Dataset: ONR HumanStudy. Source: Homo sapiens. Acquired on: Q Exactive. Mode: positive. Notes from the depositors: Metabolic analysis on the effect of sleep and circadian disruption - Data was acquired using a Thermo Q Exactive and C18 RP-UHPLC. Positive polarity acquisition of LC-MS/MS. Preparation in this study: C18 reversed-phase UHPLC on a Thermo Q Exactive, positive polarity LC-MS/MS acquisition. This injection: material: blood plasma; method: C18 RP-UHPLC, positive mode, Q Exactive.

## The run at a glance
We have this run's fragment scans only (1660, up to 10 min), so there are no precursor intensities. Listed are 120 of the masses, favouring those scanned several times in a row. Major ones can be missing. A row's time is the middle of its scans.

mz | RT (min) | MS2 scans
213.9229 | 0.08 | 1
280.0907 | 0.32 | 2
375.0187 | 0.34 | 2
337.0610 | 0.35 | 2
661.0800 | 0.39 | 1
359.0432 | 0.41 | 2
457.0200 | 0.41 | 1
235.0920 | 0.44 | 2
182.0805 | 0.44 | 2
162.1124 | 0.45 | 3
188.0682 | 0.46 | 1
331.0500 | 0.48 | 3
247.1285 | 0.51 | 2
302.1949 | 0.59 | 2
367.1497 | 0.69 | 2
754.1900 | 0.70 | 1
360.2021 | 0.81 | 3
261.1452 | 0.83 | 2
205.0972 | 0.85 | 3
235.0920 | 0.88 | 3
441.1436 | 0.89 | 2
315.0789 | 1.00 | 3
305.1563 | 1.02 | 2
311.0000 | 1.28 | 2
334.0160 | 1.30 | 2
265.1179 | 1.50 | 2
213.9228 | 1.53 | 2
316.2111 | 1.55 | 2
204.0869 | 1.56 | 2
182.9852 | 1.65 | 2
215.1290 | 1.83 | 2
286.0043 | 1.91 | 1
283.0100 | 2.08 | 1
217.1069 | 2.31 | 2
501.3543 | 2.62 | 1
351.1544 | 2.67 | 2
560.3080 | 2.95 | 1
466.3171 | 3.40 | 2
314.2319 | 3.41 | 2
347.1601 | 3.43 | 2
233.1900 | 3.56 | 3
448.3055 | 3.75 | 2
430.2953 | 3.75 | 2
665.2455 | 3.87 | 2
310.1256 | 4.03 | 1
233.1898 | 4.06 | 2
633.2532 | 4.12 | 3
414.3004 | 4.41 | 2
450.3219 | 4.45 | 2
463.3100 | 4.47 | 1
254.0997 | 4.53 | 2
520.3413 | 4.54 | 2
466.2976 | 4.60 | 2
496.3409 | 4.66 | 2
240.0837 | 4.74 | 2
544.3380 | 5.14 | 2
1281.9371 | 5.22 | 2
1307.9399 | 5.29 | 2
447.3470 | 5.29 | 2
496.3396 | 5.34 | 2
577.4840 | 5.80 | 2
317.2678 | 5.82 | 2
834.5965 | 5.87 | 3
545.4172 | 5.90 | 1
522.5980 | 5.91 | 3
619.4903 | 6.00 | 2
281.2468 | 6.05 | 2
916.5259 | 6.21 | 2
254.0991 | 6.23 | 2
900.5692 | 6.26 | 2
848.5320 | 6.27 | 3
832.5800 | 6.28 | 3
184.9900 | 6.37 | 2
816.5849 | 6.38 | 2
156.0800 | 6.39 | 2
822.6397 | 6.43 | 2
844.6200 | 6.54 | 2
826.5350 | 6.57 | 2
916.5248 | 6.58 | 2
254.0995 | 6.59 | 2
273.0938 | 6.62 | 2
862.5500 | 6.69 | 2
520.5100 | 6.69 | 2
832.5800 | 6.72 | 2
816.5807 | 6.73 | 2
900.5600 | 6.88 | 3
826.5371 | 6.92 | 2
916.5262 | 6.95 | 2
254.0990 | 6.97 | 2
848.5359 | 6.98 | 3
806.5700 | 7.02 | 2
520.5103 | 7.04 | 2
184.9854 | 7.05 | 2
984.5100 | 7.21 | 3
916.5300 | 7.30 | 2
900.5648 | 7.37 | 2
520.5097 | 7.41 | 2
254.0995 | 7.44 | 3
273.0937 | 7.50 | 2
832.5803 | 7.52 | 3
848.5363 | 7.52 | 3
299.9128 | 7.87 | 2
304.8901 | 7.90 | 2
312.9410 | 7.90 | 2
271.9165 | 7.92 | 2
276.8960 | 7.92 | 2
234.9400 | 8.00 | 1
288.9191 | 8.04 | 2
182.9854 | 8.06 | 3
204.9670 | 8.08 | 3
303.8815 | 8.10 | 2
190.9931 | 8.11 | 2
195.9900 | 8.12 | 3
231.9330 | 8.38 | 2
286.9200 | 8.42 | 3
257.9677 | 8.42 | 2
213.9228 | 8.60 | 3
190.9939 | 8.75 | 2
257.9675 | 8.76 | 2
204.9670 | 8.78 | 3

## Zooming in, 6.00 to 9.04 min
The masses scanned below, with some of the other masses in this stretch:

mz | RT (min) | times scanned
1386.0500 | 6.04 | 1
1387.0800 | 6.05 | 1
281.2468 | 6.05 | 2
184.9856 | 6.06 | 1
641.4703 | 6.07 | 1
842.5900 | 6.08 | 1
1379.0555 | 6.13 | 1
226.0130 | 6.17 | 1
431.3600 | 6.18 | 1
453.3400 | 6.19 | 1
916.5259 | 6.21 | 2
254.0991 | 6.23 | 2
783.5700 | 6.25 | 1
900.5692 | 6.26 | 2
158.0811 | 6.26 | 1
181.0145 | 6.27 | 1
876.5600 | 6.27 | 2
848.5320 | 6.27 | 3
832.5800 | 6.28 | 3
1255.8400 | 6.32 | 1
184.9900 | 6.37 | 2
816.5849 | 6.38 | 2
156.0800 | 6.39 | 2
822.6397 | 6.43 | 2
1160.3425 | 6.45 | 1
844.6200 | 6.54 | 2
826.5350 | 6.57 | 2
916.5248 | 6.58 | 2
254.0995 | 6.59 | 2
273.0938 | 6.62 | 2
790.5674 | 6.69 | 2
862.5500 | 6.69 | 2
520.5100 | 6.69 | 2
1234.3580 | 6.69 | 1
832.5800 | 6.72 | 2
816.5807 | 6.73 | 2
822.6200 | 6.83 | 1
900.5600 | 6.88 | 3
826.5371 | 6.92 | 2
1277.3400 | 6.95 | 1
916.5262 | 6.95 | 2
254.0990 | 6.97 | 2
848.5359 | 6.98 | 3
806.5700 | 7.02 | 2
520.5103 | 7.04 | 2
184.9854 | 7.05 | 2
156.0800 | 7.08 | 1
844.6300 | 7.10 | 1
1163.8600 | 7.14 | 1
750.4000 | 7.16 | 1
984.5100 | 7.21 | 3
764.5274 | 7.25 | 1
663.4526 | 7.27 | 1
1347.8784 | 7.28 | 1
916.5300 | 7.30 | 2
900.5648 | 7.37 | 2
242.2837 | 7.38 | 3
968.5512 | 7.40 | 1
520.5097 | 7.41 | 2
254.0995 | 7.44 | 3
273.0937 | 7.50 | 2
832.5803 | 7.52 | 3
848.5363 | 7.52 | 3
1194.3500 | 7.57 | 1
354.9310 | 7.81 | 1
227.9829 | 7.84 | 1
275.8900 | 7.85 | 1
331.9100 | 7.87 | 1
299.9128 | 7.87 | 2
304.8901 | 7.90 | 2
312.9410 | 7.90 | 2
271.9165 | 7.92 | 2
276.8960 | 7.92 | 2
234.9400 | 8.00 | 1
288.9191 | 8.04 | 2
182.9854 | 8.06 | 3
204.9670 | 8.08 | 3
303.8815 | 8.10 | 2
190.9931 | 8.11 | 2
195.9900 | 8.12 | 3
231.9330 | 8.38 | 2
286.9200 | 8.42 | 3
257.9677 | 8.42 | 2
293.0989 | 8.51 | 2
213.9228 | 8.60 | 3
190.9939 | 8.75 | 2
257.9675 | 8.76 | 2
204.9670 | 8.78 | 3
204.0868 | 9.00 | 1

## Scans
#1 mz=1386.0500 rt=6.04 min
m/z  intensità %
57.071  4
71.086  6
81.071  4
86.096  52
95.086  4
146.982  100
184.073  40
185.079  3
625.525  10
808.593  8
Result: Low-mass fragments fit 86.096 C5H12N+, 71.086 C5H11+.

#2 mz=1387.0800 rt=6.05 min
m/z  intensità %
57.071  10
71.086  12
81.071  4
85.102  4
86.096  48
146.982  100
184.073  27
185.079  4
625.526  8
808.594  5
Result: Low-mass fragments fit 86.096 C5H12N+, 71.086 C5H11+, 57.071 C4H9+.

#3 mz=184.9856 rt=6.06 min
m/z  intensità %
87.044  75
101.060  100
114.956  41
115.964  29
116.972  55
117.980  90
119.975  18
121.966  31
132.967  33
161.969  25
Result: Likely inorganic or metal-containing ion.

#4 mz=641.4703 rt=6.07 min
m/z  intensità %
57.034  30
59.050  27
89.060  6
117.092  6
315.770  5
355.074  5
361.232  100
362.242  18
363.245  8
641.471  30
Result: Low-mass fragments fit 117.092 C6H13O2+, 89.060 C4H9O2+, 59.050 C3H7O+, 57.034 C3H5O+.

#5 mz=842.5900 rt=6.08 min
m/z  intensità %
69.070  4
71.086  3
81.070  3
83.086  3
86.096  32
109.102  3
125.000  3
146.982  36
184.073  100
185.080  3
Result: A weak lead: PC 38:4;O2, C46H84NO10P, [M+H]+.
Peak assignments: 184.073 C5H15NO4P+ | 86.096 C5H12N+ | 69.070 C5H9+

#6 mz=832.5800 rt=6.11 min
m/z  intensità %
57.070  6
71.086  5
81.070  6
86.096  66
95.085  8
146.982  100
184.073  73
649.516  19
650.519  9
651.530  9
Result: Ion C46H84NNaO8P+, likely [M+Na]+ of C46H84NO8P; structure open.
Peak assignments: 146.982 C2H5NaO4P+ | 95.085 C7H11+ | 86.096 C5H12N+ | 81.070 C6H9+ | 71.086 C5H11+ | 57.070 C4H9+

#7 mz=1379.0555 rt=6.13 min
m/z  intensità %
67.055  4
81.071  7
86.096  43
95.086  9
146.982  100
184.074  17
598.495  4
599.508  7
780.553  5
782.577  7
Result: Low-mass fragments fit 95.086 C7H11+, 86.096 C5H12N+, 81.071 C6H9+.

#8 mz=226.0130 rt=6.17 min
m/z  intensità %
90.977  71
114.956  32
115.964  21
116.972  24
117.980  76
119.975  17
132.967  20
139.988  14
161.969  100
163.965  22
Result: Likely inorganic or metal-containing ion.

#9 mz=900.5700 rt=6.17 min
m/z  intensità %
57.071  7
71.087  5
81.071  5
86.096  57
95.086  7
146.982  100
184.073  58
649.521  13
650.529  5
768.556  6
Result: Best ion formula, uncertain: C49H84NNaO10P+. Another ion of the same compound would help confirm this.
Peak assignments: 146.982 C2H5NaO4P+ | 95.086 C7H11+ | 86.096 C5H12N+ | 81.071 C6H9+ | 71.087 C5H11+ | 57.071 C4H9+

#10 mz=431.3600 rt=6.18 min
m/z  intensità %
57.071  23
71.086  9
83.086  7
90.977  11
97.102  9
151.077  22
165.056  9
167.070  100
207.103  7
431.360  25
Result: Low-mass fragments fit 97.102 C7H13+, 83.086 C6H11+, 71.086 C5H11+, 57.071 C4H9+.

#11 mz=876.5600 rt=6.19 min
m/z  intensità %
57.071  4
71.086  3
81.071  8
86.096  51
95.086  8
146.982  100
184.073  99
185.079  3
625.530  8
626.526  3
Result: Low-mass fragments fit 95.086 C7H11+, 86.096 C5H12N+, 81.071 C6H9+.

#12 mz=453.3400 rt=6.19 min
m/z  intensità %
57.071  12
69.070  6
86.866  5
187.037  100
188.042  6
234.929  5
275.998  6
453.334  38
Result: Low-mass fragments fit 69.070 C5H9+, 57.071 C4H9+.

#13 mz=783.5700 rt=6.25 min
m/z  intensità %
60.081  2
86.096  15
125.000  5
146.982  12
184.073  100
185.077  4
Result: Best ion formula, uncertain: C42H82NNaO8P+. The selected precursor is its M+1 isotope peak.

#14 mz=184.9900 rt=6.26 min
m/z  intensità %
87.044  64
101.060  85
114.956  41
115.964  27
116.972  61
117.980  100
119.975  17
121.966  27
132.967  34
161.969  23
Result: Likely inorganic or metal-containing ion.

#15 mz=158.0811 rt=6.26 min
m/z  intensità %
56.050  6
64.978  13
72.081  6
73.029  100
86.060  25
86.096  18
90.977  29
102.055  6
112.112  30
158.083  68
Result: Low-mass fragments fit 102.055 C4H8NO2+, 86.096 C5H12N+, 86.060 C4H8NO+, 73.029 C3H5O2+, 72.081 C4H10N+, 56.050 C3H6N+.

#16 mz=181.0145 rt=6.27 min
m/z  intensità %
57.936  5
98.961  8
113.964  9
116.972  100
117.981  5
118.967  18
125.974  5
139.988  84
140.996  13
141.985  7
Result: Likely inorganic or metal-containing ion.

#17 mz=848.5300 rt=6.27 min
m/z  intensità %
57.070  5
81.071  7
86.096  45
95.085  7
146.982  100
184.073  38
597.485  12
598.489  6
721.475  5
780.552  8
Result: Low-mass fragments fit 95.085 C7H11+, 86.096 C5H12N+, 81.071 C6H9+, 57.070 C4H9+.

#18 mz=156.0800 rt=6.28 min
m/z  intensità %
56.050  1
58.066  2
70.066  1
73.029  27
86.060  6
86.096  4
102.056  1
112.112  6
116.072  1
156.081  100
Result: Unassigned.

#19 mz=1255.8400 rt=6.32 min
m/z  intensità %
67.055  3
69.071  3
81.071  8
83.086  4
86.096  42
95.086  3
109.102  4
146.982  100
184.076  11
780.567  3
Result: Low-mass fragments fit 86.096 C5H12N+, 81.071 C6H9+.

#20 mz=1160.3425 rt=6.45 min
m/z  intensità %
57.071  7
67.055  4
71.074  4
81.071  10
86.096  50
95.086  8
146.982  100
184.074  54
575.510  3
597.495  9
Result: Likely siloxane background ion. This scan alone may not settle the call.

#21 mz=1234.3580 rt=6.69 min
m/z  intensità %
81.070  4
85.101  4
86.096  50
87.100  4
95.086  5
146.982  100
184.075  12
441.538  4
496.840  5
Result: Low-mass fragments fit 95.086 C7H11+, 86.096 C5H12N+.

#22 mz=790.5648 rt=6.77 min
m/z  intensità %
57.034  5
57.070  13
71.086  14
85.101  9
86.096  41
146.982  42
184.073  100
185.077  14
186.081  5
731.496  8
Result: Best ion formula, uncertain: C44H82NNaO7P+. Likely class: Glycerophospholipids.
Peak assignments: 731.496 C41H73NaO7P+ (C3H9N lost) | 146.982 C2H5NaO4P+ | 86.096 C5H12N+ | 85.101 C6H13+ | 71.086 C5H11+ | 57.070 C4H9+ | 57.034 C3H5O+

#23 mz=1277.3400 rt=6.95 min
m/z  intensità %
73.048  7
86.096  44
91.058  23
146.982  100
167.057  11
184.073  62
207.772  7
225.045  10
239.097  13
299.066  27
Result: Low-mass fragments fit 86.096 C5H12N+.

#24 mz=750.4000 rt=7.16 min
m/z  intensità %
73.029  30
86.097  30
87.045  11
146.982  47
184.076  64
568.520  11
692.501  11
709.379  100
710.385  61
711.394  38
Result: Low-mass fragments fit 87.045 C4H7O2+, 86.097 C5H12N+, 73.029 C3H5O2+.

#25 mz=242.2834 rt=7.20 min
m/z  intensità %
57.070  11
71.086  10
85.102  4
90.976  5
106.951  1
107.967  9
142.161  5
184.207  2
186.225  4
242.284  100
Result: The ion is C16H36N+.

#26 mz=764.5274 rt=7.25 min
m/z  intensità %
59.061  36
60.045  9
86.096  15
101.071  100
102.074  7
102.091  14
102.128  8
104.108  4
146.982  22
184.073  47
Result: Low-mass fragments fit 102.128 C6H16N+, 101.071 C4H9N2O+, 86.096 C5H12N+, 60.045 C2H6NO+, 59.061 C2H7N2+.

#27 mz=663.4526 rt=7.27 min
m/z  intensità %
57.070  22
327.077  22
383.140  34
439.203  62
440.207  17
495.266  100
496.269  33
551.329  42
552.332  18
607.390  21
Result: Tris(2,4-di-tert-butylphenyl)phosphate, C42H63O4P, [M+H]+, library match (level 2). SMILES CC(C)(C)c1ccc(OP(=O)(Oc2ccc(C(C)(C)C)cc2C(C)(C)C)Oc2ccc(C(C)(C)C)cc2C(C)(C)C)c(C(C)(C)C)c1.
Peak assignments: 607.390 C38H56O4P+ (C4H8 lost) | 551.329 C34H48O4P+ | 495.266 C30H40O4P+ | 439.203 C26H32O4P+ | 383.140 C22H24O4P+ | 327.077 C18H16O4P+

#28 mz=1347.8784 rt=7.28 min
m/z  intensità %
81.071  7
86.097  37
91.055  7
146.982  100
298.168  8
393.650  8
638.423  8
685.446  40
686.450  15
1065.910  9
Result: Elutes with scan 27, and the two masses fit one molecule, C42H63O4P, as [M+H]+ there and [2M+Na]+ here. Going by this scan only: Low-mass fragments fit 91.055 C7H7+, 86.097 C5H12N+, 81.071 C6H9+.

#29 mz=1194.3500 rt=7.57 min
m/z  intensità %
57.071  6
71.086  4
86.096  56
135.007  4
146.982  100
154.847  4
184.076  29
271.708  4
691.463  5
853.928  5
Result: Low-mass fragments fit 86.096 C5H12N+, 57.071 C4H9+.

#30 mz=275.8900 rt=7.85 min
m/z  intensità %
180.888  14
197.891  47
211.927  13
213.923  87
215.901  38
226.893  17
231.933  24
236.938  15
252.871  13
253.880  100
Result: Likely inorganic or metal-containing ion.

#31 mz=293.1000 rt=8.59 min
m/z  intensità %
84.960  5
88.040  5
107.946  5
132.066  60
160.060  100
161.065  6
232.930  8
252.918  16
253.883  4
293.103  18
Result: Likely EDTA, O=C(O)CN(CCN(CC(=O)O)CC(=O)O)CC(=O)O (C10H16N2O8, [M+H]+). This scan alone may not settle the call.
Candidates for C10H16N2O8 [M+H]+, with the chance of each: 81% EDTA, O=C(O)CN(CCN(CC(=O)O)CC(=O)O)CC(=O)O | 19% something else
Peak assignments: 160.060 C6H10NO4+ (*CCN(CC(=O)O)CC(=O)O) | 132.066 C5H10NO3+ | 88.040 C3H6NO2+

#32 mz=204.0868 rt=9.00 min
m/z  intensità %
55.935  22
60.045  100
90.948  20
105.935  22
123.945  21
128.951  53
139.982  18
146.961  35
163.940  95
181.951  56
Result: Best ion formula, uncertain: C8H14NO5+. The call may need more than this one scan. Some main peaks are unassigned, so the spectrum may be mixed.

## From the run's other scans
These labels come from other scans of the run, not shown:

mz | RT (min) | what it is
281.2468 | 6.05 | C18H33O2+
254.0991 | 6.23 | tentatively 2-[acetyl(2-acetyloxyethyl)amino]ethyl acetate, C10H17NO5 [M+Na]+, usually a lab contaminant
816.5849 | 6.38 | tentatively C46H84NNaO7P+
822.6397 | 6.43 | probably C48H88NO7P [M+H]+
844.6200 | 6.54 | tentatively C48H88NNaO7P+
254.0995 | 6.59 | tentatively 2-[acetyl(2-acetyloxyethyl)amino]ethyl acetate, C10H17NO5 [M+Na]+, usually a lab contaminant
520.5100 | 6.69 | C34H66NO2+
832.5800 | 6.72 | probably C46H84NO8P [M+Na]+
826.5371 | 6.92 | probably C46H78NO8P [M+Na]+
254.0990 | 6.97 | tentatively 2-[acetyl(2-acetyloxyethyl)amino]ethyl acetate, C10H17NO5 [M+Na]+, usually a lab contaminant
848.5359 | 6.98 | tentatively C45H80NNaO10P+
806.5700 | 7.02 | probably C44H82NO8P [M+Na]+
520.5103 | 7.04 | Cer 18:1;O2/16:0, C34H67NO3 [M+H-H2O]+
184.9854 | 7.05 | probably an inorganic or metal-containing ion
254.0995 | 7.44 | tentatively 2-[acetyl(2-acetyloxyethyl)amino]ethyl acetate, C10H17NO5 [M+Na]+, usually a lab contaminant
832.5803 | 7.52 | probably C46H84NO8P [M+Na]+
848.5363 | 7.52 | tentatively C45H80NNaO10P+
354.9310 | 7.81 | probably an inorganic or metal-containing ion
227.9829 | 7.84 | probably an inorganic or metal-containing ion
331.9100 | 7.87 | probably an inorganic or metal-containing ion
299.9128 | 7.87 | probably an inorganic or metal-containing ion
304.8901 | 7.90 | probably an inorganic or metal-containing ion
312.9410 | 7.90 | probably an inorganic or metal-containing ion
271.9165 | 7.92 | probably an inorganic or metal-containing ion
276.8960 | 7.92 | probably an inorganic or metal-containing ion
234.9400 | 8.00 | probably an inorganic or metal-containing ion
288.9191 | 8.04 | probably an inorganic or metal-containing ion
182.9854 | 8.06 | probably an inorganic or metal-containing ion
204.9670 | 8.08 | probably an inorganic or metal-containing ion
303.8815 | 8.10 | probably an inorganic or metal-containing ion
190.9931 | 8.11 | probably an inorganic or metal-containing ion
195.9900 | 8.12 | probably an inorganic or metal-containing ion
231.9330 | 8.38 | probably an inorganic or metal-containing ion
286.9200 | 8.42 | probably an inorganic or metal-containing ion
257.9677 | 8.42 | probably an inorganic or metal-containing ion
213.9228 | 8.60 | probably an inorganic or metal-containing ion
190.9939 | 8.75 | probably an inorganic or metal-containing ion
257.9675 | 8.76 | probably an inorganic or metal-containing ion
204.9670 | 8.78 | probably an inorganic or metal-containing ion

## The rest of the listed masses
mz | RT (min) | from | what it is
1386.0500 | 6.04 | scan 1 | unknown
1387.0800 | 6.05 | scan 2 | unknown
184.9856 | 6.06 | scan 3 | probably an inorganic or metal-containing ion
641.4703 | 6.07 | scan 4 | unknown
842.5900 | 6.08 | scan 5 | tentatively PC 38:4;O2, C46H84NO10P [M+H]+
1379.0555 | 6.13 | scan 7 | unknown
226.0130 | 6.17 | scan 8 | probably an inorganic or metal-containing ion
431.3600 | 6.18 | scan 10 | unknown
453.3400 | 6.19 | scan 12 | unknown
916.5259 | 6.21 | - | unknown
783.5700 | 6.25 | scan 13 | perhaps an isotope peak of C42H82NNaO8P+
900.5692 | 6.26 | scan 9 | tentatively C49H84NNaO10P+
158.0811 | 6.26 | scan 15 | unknown
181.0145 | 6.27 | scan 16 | probably an inorganic or metal-containing ion
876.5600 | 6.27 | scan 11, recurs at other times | unknown (perhaps background, or a peak's tail)
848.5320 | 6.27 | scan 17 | unknown
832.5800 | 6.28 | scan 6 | probably C46H84NO8P [M+Na]+
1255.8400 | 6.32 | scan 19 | unknown
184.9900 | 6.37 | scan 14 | probably an inorganic or metal-containing ion
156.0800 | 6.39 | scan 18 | unknown
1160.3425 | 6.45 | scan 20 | probably a siloxane background ion
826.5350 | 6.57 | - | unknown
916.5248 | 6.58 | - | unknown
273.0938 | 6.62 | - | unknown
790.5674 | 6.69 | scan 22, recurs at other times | tentatively C44H82NNaO7P+ (perhaps background, or a peak's tail)
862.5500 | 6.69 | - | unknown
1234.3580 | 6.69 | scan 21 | unknown
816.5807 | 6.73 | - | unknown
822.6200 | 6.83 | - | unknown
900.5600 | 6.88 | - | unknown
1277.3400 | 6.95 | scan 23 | unknown
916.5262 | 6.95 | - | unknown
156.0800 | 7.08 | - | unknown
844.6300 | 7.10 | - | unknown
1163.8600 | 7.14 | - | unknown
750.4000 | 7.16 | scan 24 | unknown
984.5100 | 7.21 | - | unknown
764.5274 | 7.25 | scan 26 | unknown
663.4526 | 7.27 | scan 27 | putatively Tris(2,4-di-tert-butylphenyl)phosphate, C42H63O4P [M+H]+, usually a lab contaminant
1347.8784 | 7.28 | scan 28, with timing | probably [2M+Na]+ of the molecule that gives 663.4526 (putatively Tris(2,4-di-tert-butylphenyl)phosphate), usually a lab contaminant
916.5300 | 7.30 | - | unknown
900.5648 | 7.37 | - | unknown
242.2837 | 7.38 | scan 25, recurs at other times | probably C16H36N+ (perhaps background, or a peak's tail)
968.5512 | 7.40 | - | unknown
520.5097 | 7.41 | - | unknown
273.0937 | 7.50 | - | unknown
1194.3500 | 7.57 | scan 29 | unknown
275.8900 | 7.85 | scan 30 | probably an inorganic or metal-containing ion
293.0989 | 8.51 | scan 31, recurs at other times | likely EDTA, C10H16N2O8 [M+H]+, usually a lab contaminant (perhaps background, or a peak's tail)
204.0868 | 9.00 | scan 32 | tentatively C8H14NO5+ (the spectrum may be mixed)

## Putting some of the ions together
- At 7.27 min, 2 masses probably come from one molecule, putatively Tris(2,4-di-tert-butylphenyl)phosphate (C42H63O4P), usually a lab contaminant: 663.4526 [M+H]+ and 1347.8784 [2M+Na]+.